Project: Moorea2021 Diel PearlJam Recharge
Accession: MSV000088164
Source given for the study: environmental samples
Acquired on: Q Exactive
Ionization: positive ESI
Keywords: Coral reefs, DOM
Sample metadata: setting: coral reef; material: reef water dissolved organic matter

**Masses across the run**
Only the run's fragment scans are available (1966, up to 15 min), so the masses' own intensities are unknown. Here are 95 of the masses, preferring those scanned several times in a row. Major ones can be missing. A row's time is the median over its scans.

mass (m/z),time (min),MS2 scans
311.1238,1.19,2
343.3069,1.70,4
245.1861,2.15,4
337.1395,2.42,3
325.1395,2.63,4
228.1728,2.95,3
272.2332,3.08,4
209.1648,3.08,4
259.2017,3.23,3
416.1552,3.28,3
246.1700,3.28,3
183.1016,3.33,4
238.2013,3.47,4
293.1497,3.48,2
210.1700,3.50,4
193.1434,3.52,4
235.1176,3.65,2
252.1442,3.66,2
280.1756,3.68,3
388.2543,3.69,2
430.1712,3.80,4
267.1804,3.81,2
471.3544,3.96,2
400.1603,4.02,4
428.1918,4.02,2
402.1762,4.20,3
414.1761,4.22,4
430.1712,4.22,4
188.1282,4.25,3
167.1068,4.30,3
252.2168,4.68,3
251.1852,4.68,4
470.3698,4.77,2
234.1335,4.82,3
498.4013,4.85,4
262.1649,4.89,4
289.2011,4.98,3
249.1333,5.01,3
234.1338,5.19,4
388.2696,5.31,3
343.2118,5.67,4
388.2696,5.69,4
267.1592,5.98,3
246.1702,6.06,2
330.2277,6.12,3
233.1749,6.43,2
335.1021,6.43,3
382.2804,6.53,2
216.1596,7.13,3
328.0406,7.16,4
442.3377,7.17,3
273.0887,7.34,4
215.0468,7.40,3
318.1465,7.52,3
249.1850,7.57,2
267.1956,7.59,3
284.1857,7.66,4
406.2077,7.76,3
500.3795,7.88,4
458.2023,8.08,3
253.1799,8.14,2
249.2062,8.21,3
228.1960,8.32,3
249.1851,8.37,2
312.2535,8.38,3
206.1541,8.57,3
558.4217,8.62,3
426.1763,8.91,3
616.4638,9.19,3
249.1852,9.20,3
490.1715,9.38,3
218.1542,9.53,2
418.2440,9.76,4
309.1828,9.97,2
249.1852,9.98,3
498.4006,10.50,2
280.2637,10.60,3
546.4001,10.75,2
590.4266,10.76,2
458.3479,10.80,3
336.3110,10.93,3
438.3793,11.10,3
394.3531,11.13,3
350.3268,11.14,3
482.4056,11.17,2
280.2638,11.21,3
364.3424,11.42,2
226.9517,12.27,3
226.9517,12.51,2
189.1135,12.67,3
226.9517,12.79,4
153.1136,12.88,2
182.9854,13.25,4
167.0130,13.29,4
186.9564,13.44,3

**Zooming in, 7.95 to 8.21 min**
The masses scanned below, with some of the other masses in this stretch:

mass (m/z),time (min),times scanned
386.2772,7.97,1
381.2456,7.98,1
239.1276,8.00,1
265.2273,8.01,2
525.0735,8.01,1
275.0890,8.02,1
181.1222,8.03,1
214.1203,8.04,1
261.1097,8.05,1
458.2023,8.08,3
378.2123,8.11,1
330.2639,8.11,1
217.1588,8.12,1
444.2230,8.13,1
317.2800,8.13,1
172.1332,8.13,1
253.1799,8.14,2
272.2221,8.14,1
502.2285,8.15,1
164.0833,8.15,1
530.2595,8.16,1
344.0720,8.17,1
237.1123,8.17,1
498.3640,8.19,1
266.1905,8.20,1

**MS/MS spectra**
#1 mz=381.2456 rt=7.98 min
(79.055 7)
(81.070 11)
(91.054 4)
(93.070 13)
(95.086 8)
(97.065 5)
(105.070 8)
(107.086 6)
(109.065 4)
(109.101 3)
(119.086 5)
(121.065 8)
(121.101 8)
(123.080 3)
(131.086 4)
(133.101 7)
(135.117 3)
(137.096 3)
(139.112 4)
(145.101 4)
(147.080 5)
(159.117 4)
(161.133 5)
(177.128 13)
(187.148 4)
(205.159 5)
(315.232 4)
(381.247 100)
Small ions: 121.101 C9H13+, 121.065 C8H9O+, 95.086 C7H11+, 93.070 C7H9+, 81.070 C6H9+. Formula candidates: C22H37O3S+ 0.37.

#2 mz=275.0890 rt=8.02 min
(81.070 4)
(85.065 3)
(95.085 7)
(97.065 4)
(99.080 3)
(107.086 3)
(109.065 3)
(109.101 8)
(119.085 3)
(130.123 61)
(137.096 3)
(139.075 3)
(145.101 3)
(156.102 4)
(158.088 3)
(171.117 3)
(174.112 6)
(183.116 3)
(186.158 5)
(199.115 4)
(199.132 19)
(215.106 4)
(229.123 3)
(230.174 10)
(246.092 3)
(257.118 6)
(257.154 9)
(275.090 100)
Ion formula C13H16NaO5+; adduct and structure open. Another ion of the same compound would help confirm this.

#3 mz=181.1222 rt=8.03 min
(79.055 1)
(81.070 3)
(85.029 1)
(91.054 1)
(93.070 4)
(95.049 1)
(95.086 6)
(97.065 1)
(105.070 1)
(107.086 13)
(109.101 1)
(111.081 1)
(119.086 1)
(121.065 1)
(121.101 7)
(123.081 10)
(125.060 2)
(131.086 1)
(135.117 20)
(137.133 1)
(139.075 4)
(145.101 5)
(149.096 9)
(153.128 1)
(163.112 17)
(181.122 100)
Ion formula C11H17O2+; adduct and structure open. Estimated probability 1.00. Likely class: Benzofurans.

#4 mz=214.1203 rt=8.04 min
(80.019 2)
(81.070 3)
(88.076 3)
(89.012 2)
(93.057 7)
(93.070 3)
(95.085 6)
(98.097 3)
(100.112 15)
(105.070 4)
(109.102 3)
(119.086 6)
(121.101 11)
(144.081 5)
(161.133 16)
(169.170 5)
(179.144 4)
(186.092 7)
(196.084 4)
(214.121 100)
Tentative composition C12H17NNaO+. Estimated probability 0.55.

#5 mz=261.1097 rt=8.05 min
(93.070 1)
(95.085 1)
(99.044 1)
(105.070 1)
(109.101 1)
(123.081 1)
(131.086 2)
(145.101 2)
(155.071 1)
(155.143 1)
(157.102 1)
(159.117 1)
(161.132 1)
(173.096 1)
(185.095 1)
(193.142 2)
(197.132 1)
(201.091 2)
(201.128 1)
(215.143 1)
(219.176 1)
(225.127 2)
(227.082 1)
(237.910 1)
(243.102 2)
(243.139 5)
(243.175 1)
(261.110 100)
Ion formula C13H18NaO4+; adduct and structure open. Another ion of the same compound would help confirm this.

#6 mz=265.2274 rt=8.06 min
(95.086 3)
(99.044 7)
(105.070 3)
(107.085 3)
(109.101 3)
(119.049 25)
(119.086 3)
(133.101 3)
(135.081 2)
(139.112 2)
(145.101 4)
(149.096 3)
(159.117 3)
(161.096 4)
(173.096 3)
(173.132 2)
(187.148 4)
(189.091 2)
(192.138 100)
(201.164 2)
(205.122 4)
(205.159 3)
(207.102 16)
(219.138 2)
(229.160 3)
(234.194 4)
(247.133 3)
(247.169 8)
Tentative composition C16H29N2O+. The call may need more than this one scan. Estimated probability 0.70.

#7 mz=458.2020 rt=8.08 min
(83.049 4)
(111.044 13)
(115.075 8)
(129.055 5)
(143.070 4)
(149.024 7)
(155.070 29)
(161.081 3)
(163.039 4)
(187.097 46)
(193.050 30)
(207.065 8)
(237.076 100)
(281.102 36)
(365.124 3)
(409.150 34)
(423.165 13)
Precursor loses H2O + NH3 to 423.165. Likely formula C21H28O10 ([M+NH4]+, ion C21H32NO10+). Estimated probability 0.87.

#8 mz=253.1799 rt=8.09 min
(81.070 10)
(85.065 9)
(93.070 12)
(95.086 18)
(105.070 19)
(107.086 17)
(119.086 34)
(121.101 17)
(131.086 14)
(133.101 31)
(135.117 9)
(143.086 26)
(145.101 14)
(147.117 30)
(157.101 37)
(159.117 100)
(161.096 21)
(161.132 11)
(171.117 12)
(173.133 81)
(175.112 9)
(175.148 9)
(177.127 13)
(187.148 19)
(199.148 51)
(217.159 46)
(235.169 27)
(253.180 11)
Ion formula C15H25O3+; adduct and structure open. Estimated probability 1.00.

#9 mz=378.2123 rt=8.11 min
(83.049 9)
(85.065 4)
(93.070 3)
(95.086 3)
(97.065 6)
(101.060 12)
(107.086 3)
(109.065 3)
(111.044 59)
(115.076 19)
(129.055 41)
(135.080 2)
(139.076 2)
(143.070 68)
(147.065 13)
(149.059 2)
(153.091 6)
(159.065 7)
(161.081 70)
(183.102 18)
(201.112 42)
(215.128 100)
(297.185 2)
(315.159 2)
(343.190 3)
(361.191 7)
Likely formula C17H28O8 ([M+NH4]+, ion C17H32NO8+). Estimated probability 0.99. Likely class: Carboxylic acids and derivatives.
Structure candidates for C17H28O8 [M+NH4]+, most likely first: COC(=O)CCCCC(=O)OCCCCOC(=O)CCCCC(=O)O (in silico) 0.07 | O=C(O)CCCCCC(=O)OCCCCOC(=O)CCCCC(=O)O (in silico) 0.04 | other 0.89

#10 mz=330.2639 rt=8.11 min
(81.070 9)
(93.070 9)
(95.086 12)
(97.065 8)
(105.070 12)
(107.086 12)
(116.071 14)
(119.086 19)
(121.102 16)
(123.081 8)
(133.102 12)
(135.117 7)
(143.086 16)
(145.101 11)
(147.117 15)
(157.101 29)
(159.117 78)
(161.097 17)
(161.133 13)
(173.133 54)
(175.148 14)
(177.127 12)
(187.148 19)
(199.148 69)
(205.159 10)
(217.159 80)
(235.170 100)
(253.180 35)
Ion formula C18H36NO4+; adduct and structure open. Estimated probability 0.94.

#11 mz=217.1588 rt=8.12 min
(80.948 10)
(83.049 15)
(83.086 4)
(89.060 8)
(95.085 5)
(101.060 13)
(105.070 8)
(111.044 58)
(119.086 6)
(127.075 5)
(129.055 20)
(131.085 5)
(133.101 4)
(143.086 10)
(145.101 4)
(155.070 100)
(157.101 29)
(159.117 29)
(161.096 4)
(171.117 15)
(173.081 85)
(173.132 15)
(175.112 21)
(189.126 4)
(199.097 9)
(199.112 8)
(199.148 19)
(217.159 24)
Precursor loses H2O to 199.148, C3H6 to 175.112, C2H6O to 171.117. Ion formula C15H21O+; adduct and structure open. Much of the strong signal is not assigned to this ion.

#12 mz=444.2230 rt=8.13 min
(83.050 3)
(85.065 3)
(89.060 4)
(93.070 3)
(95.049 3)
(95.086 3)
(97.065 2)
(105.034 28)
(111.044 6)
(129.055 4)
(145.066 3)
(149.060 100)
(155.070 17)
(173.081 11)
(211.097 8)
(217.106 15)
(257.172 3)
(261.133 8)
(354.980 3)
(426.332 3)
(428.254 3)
Likely formula C21H30O9 ([M+NH4]+, ion C21H34NO9+). Estimated probability 0.99.
Structure candidates for C21H30O9 [M+NH4]+, most likely first: O=C(CCCCC(=O)OCCOCCOC(=O)c1ccccc1)OCCOCCO (in silico) 0.13 | O=C(O)CCCCC(=O)OCCOCCOCCOCCOC(=O)c1ccccc1 0.08 | other 0.79

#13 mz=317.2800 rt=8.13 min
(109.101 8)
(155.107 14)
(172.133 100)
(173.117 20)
Tentative composition C17H37N2O3+. Another ion of the same compound would help confirm this. Estimated probability 0.73.

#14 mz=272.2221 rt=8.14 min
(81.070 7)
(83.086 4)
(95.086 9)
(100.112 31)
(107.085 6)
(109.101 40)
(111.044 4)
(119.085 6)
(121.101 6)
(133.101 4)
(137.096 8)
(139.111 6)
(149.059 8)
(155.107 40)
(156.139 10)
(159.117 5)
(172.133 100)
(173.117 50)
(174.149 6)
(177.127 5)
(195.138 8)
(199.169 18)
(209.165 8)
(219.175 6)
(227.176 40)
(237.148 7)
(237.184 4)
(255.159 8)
Ion formula C15H30NO3+; adduct and structure open. Estimated probability 1.00.

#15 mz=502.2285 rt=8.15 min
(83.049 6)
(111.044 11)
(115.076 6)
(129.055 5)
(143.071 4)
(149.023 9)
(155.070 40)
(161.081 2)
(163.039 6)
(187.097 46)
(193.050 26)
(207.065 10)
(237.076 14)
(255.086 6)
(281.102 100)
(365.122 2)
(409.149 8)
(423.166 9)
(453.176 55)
Likely formula C23H32O11 ([M+NH4]+, ion C23H36NO11+). Estimated probability 0.91.

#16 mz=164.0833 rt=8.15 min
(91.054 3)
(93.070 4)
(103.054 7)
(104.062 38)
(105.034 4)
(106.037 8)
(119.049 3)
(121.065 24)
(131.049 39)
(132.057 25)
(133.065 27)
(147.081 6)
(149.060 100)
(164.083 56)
Formula only (level 4): ion C10H12O2+; adduct uncertain.

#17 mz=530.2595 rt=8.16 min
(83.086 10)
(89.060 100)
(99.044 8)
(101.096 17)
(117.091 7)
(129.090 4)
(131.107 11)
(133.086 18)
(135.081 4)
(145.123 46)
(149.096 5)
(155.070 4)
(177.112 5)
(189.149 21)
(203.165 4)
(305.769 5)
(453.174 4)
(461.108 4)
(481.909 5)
Likely formula C25H36O11 ([M+NH4]+, ion C25H40NO11+). A better scan would help confirm this. Estimated probability 0.90.

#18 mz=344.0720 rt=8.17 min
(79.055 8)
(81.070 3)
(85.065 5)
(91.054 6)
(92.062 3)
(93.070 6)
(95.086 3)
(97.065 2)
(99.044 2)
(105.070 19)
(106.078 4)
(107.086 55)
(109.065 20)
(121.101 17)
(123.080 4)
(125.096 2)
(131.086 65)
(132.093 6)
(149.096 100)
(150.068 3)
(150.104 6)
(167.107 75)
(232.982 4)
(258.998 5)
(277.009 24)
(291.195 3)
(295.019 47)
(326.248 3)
Small ions: 131.086 C10H11+, 121.101 C9H13+, 109.065 C7H9O+, 107.086 C8H11+, 105.070 C8H9+. Formula candidates: C15H19ClNO4S+ 0.15.

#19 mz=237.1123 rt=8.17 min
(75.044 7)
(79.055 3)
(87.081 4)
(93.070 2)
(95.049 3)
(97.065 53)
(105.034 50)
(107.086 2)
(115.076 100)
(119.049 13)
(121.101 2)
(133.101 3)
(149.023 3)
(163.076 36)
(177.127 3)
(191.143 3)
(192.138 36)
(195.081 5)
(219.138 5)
Likely formula C13H16O4 ([M+H]+, ion C13H17O4+). Estimated probability 0.98.

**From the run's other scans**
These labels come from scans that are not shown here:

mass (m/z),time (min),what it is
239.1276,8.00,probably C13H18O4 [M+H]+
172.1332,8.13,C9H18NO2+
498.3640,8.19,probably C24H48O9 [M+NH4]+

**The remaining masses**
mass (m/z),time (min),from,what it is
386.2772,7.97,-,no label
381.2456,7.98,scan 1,no label
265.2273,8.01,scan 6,tentatively C16H29N2O+
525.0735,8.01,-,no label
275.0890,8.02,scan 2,probably C13H16NaO5+
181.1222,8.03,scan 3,C11H17O2+
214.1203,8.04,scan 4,tentatively C12H17NNaO+
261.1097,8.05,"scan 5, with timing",probably [M+Na]+ of the molecule that gives 239.1276 (C13H18O4)
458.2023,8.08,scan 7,probably C21H28O10 [M+NH4]+
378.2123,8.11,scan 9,probably C17H28O8 [M+NH4]+
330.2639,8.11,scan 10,C18H36NO4+
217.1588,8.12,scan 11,probably C15H21O+ (the spectrum may be mixed)
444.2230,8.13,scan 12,probably C21H30O9 [M+NH4]+
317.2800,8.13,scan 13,tentatively C17H37N2O3+
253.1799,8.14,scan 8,C15H25O3+
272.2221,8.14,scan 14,C15H30NO3+
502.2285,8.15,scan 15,probably C23H32O11 [M+NH4]+
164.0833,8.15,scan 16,C10H12O2+
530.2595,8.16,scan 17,probably C25H36O11 [M+NH4]+
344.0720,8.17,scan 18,no label
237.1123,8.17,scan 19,probably C13H16O4 [M+H]+
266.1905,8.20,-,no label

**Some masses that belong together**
- At 8.00 min, 2 masses probably come from one molecule, C13H18O4: 239.1276 [M+H]+ and 261.1097 [M+Na]+.